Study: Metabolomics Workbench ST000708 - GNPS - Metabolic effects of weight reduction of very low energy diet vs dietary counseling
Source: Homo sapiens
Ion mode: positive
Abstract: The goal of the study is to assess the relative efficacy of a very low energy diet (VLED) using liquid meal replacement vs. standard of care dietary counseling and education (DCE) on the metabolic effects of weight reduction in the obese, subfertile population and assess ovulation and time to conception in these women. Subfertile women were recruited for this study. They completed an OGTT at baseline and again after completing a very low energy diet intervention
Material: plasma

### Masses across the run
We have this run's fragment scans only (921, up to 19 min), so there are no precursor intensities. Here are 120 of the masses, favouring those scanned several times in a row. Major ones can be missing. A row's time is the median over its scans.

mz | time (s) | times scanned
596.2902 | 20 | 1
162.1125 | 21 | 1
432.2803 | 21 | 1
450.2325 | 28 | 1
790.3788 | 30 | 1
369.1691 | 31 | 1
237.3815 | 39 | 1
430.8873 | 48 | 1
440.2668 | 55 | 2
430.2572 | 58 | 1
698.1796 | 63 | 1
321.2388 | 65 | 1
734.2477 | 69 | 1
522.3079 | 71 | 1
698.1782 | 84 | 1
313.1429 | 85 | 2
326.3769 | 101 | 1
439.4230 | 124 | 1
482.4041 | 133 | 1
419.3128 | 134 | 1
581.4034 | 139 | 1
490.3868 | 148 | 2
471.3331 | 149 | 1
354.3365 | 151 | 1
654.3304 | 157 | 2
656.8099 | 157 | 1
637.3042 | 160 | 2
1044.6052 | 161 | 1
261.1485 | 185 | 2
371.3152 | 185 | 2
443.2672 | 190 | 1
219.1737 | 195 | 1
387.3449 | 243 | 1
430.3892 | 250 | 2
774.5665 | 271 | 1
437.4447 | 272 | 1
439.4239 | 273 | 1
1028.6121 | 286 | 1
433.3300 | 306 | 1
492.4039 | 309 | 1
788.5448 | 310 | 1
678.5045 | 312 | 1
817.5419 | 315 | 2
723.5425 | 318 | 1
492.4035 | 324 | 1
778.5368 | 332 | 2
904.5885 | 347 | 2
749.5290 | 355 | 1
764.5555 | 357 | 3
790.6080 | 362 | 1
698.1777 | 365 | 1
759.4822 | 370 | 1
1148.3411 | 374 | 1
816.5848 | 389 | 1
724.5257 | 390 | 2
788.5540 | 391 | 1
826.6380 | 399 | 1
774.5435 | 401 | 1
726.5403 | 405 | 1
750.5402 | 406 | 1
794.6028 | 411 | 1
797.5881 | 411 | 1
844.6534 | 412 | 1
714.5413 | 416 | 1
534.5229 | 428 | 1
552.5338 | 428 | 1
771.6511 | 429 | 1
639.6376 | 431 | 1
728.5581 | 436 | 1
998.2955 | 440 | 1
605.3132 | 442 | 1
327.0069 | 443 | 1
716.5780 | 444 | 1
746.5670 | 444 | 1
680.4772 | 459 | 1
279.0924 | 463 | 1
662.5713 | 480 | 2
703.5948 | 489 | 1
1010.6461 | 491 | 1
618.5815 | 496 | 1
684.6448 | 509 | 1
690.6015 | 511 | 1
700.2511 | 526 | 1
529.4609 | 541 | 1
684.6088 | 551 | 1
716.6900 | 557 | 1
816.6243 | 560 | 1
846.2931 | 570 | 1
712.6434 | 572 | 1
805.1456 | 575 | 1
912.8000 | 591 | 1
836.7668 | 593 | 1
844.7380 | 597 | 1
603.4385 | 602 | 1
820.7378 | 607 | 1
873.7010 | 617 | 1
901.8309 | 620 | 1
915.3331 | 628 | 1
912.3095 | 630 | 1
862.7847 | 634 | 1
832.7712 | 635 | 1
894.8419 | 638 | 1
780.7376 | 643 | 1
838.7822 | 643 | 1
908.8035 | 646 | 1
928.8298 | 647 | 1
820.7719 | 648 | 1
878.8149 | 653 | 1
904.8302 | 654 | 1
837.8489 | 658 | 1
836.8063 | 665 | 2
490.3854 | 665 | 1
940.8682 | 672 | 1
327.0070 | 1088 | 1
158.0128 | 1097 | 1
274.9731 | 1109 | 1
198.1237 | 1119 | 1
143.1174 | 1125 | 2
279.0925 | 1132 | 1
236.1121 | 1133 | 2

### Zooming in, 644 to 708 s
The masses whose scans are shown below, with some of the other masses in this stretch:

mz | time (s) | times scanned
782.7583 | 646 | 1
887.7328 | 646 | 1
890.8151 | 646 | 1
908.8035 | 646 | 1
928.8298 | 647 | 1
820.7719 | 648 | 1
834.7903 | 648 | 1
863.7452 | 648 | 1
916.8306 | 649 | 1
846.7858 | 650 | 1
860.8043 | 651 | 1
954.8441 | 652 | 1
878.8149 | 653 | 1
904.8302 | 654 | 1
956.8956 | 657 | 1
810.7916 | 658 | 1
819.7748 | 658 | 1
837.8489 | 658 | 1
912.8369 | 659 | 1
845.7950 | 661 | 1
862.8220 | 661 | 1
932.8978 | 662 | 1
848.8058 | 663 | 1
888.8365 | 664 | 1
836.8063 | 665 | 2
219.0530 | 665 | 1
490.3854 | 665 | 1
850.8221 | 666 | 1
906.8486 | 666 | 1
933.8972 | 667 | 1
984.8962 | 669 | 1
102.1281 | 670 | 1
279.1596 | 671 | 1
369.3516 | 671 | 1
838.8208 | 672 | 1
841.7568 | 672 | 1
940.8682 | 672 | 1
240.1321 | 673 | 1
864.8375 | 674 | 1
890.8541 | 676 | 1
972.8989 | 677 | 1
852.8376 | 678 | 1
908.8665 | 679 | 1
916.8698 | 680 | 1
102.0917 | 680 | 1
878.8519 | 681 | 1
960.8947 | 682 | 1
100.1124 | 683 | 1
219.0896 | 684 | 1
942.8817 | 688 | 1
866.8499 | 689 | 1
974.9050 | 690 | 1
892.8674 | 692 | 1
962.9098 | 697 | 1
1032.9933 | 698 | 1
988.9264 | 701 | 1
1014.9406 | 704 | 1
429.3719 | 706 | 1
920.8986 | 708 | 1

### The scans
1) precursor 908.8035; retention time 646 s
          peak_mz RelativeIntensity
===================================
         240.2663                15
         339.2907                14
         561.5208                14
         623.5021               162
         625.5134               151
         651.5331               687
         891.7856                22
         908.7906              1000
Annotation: Ion formula probably C59H106NO5+. This ion alone may not settle the call.
Fragment ions: 623.5021 C41H67O4+; 651.5331 C43H71O4+

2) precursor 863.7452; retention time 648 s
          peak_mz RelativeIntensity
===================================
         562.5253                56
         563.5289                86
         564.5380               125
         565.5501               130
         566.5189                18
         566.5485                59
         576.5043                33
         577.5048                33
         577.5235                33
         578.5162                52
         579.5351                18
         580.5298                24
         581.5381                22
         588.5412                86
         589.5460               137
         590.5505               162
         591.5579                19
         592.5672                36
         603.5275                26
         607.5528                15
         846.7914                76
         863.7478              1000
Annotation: Ion formula probably C55H100NaO5+. This ion alone may not settle the call.

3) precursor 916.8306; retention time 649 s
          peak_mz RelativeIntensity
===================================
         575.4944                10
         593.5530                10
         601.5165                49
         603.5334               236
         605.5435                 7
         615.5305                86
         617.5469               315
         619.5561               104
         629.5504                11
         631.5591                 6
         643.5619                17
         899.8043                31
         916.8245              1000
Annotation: Precursor ion composition C58H110NO6+; no structure assigned.
Fragment ions: 601.5165 C39H69O4+; 603.5334 C39H71O4+; 615.5305 C40H71O4+; 617.5469 C40H73O4+; 619.5561 C39H73NO4+•; 643.5619 C42H75O4+; 899.8043 C58H107O6+ (loss of NH3); 916.8245 precursor

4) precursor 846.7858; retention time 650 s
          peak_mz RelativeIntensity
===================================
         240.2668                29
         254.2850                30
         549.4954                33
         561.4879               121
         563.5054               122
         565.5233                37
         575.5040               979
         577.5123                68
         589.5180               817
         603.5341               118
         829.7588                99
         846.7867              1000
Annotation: Ion formula probably C54H104NO5+.
Fragment ions: 561.4879 C36H65O4+; 563.5054 C36H67O4+; 575.5040 C37H67O4+; 589.5180 C38H69O4+; 603.5341 C39H71O4+; 829.7588 C54H101O5+ (loss of NH3); 846.7867 precursor

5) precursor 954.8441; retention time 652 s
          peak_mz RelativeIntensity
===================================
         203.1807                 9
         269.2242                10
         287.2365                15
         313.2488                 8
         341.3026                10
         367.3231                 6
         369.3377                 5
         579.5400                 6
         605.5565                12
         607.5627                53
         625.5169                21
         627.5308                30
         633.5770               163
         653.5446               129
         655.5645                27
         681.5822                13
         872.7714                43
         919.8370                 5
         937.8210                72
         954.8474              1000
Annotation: Composition C61H112NO6+; not identified further.

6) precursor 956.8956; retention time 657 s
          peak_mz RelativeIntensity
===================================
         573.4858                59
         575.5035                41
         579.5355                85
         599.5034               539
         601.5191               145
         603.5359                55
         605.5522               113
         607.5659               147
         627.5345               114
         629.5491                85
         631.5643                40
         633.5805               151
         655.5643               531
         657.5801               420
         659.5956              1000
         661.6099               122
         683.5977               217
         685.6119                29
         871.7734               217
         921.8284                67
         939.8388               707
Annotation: Ion formula probably C62H118NO5+.

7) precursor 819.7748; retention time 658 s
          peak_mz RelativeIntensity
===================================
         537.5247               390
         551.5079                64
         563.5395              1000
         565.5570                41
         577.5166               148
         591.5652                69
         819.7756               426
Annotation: Ion C53H103O5+, likely [M+H]+ of C53H102O5; structure open. Likely class: Glycerolipids.
Fragment ions: 537.5247 C35H69O3+; 563.5395 C37H71O3+; 565.5570 C37H73O3+; 577.5166 C37H69O4+; 819.7756 precursor

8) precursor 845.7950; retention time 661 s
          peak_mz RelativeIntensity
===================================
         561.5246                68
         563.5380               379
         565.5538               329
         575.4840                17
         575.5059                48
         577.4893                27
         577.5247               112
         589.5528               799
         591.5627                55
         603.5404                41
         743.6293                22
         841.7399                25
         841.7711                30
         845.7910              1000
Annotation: Ion formula probably C55H105O5+.
Fragment ions: 561.5246 C37H69O3+; 563.5380 C37H71O3+; 565.5538 C37H73O3+; 575.5059 C37H67O4+; 589.5528 C39H73O3+; 845.7910 precursor

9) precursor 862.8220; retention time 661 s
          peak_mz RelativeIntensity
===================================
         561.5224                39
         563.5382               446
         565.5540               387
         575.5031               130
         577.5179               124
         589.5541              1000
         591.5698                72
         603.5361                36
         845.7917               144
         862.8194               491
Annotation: [M+NH4]+ of TG O-52:2, C55H104O5; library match, given at the level the spectrum supports.
Fragment ions: 561.5224 C37H69O3+; 563.5382 C37H71O3+; 565.5540 C37H73O3+; 577.5179 C37H69O4+; 589.5541 C39H73O3+; 862.8194 precursor

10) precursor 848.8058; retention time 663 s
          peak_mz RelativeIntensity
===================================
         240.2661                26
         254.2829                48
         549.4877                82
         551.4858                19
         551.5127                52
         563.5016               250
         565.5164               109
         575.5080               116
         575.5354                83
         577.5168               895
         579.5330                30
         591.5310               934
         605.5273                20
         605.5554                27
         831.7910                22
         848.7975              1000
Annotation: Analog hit: TG O-50:2 | [M+NH4]+ | delta +14.0157 | +CH2. Likely C54H102O5, observed as [M+NH4]+. The link is tentative.
Fragment ions: 254.2829 C17H36N+; 549.4877 C35H65O4+; 563.5016 C36H67O4+; 565.5164 C36H69O4+; 848.7975 precursor

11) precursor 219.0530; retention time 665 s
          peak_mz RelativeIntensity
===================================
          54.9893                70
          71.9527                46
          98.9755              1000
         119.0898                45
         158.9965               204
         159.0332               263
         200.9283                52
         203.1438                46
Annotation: Likely metal adduct ion.

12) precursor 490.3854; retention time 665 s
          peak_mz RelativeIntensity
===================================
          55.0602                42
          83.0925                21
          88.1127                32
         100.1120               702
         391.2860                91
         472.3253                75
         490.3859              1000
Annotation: Ion C30H52NO4+, likely [M+H]+ of C30H51NO4; structure open.
Fragment ions: 88.1127 C5H14N+; 100.1120 C6H14N+; 490.3859 precursor

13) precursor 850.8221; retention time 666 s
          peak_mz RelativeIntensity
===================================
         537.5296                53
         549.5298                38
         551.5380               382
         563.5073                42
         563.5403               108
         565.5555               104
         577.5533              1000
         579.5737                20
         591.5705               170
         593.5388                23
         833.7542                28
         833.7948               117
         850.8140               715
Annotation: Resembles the [M+NH4]+ spectrum of TG 51:1 (m/z 864.8015); the precursor differs by +H2 -O. That gives C54H104O5 ([M+NH4]+). The scaffold is a hypothesis.
Fragment ions: 551.5380 C36H71O3+; 563.5403 C37H71O3+; 565.5555 C37H73O3+; 577.5533 C38H73O3+; 579.5737 C38H75O3+; 591.5705 C39H75O3+; 850.8140 precursor

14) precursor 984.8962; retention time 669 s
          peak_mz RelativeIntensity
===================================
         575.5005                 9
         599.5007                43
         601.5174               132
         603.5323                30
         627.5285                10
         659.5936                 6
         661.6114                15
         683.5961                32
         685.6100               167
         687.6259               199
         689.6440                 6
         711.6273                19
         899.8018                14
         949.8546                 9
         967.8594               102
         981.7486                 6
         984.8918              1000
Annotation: Composition C63H118NO6+; not identified further.
Fragment ions: 575.5005 C37H67O4+; 599.5007 C39H67O4+; 601.5174 C39H69O4+; 603.5323 C39H71O4+; 661.6114 C43H81O4+; 683.5961 C45H79O4+; 685.6100 C45H81O4+; 687.6259 C45H83O4+; 711.6273 C47H83O4+; 899.8018 C58H107O6+ (loss of C5H11N); 949.8546 C63H113O5+ (loss of H2O + NH3); 984.8918 precursor

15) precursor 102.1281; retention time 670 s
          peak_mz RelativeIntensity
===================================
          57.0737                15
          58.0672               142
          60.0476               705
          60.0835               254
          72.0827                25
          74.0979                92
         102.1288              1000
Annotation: Ion formula probably C6H16N+.

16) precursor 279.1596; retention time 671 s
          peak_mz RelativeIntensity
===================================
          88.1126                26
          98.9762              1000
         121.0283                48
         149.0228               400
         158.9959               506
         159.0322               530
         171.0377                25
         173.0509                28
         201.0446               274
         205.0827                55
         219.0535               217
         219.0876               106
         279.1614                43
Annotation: Reads as calcium adduct ion (CaC10H27N2O4+).

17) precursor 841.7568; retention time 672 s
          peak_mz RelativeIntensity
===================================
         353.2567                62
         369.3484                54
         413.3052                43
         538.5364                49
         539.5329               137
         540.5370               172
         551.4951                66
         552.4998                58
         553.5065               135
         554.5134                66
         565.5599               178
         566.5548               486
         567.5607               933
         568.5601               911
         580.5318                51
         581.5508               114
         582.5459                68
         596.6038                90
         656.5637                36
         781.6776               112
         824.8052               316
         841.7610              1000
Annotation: Composition C53H102NaO5+; not identified further. This ion alone may not settle the call.

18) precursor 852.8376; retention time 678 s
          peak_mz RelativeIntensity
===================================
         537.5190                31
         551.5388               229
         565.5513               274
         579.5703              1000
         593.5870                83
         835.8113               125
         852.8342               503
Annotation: Ion C54H110NO5+, likely [M+NH4]+ of C54H106O5; structure open.
Fragment ions: 551.5388 C36H71O3+; 579.5703 C38H75O3+; 593.5870 C39H77O3+; 835.8113 C54H107O5+ (loss of NH3); 852.8342 precursor

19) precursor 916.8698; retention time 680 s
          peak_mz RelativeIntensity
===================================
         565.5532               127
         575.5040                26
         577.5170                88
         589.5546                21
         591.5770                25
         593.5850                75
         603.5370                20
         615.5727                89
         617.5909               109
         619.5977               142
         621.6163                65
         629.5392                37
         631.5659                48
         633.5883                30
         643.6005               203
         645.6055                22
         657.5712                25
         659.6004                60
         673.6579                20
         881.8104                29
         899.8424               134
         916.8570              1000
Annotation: Ion C59H114NO5+, likely [M+NH4]+ of C59H110O5; structure open.
Fragment ions: 565.5532 C37H73O3+; 575.5040 C37H67O4+; 577.5170 C37H69O4+; 589.5546 C39H73O3+; 593.5850 C39H77O3+; 603.5370 C39H71O4+; 615.5727 C41H75O3+; 621.6163 C41H81O3+; 631.5659 C41H75O4+; 643.6005 C43H79O3+; 659.6004 C43H79O4+; 899.8424 C59H111O5+ (loss of NH3)

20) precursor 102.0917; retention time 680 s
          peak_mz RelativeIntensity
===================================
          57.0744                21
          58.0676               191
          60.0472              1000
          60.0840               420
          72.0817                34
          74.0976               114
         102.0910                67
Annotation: Ion formula probably C5H12NO+. Much of the strong signal is not assigned to this ion.

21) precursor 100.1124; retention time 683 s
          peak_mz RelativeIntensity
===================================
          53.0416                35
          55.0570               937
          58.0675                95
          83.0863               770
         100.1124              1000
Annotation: Composition C6H14N+; not identified further. May be an in-source fragment.

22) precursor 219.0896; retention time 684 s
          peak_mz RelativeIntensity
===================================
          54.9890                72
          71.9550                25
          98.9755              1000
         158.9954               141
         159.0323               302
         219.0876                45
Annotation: Likely metal adduct ion.

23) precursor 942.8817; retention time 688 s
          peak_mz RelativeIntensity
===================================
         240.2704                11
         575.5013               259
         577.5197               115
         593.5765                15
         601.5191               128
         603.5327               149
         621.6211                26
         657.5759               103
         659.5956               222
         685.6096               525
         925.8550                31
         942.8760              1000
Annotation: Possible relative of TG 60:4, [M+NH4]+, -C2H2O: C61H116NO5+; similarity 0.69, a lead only.

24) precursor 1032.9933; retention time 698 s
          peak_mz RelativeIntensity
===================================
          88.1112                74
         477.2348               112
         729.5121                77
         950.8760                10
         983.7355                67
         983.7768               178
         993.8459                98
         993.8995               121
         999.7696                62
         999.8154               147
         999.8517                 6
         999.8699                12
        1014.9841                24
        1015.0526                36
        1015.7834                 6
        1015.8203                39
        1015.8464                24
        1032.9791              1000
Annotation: Precursor loses H2O to 1014.9841. By mass alone: 88.1112 C5H14N+.

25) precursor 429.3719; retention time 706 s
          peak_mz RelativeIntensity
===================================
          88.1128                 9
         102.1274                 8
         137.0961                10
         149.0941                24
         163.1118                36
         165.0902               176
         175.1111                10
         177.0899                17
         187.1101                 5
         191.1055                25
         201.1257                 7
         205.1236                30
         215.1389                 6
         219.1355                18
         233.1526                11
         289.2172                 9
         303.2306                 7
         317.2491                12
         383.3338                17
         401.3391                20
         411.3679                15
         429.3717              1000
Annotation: Composition C29H49O2+; not identified further.
Structure candidates, most likely first: Cc1c(C)c2c(c(C)c1O)C=CC(C)(CCCC(C)CCCC(C)CCCC(C)C)O2 as [M+H]+, p=12%; Tocopherylquinone, CC1=C(C)C(=O)C(CCC(C)(O)CCCC(C)CCCC(C)CCCC(C)C)=C(C)C1=O as [M+H-H2O]+, p=9%; Cc1c(C)c2c(c(C)c1O)CCC(C)(CCCC(C)CCCC(C)CCCC(C)(C)O)O2 as [M+H-H2O]+, p=4%; 13-hydroxy-alpha-tocopherol, Cc1c(C)c2c(c(C)c1O)CCC(C)(CCCC(C)CCCC(C)CCCC(C)CO)O2 as [M+H-H2O]+, p=3%; other, p=72%
Fragment ions: 137.0961 C9H13O+; 163.1118 C11H15O+; 165.0902 C10H13O2+; 175.1111 C12H15O+; 177.0899 C11H13O2+; 191.1055 C12H15O2+; 233.1526 C15H21O2+ (loss of C14H28); 289.2172 C19H29O2+ (loss of C10H20); 303.2306 C20H31O2+ (loss of C9H18); 317.2491 C21H33O2+ (loss of C8H16); 401.3391 C27H45O2+ (loss of C2H4); 429.3717 precursor

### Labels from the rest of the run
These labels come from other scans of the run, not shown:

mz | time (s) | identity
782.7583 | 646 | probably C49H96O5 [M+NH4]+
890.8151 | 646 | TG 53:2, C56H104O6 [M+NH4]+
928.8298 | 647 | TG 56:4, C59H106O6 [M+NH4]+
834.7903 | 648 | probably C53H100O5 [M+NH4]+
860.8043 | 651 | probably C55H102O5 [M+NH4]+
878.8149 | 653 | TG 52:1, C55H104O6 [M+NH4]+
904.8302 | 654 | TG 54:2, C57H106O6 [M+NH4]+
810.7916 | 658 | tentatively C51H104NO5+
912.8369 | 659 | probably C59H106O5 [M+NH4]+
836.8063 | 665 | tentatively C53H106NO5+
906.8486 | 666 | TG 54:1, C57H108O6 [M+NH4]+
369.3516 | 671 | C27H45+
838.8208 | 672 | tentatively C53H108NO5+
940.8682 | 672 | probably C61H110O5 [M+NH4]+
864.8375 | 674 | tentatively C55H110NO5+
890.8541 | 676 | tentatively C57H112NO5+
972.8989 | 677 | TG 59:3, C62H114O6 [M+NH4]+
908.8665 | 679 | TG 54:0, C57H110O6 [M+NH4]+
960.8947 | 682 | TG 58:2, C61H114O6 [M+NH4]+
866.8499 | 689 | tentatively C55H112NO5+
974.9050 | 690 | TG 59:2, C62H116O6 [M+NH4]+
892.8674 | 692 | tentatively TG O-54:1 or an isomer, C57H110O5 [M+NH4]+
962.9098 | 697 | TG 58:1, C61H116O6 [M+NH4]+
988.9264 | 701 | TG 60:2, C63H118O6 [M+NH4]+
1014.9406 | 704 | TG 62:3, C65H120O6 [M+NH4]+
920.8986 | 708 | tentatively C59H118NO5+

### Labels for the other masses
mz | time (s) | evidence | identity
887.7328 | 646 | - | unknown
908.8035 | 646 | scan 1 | tentatively C59H106NO5+
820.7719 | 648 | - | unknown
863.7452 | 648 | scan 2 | tentatively C55H100NaO5+
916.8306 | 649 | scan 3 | C58H110NO6+
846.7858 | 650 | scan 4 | tentatively C54H104NO5+
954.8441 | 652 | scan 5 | probably C61H112NO6+
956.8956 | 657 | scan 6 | tentatively C62H118NO5+
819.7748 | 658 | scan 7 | probably C53H102O5 [M+H]+
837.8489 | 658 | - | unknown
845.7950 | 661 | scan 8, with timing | probably [M+H]+ of the molecule that gives 862.8220 (putatively TG O-52:2)
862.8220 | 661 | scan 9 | putatively TG O-52:2, C55H104O5 [M+NH4]+
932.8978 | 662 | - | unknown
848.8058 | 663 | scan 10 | probably C54H102O5 [M+NH4]+
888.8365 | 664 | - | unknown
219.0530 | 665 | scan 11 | probably a metal adduct ion
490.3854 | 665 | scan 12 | probably C30H51NO4 [M+H]+
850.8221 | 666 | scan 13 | probably C54H104O5 [M+NH4]+
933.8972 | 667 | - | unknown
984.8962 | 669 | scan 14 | C63H118NO6+
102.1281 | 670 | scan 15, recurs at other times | tentatively C6H16N+ (perhaps background, or a peak's tail)
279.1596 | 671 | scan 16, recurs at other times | probably a calcium adduct ion (perhaps background, or a peak's tail)
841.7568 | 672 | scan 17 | probably C53H102NaO5+
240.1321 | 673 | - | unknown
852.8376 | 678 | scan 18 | probably C54H106O5 [M+NH4]+
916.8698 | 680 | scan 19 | probably C59H110O5 [M+NH4]+
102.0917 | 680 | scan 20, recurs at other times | tentatively C5H12NO+ (the spectrum may be mixed) (perhaps background, or a peak's tail)
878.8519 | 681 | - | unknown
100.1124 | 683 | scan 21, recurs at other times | probably C6H14N+ (perhaps background, or a peak's tail)
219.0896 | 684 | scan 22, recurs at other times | probably a metal adduct ion (perhaps background, or a peak's tail)
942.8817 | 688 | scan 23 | unknown
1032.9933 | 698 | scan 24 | unknown
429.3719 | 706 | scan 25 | C29H49O2+

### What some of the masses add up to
- At 661 s, 2 masses probably come from one molecule, putatively TG O-52:2 (C55H104O5): 862.8220 [M+NH4]+ and 845.7950 [M+H]+.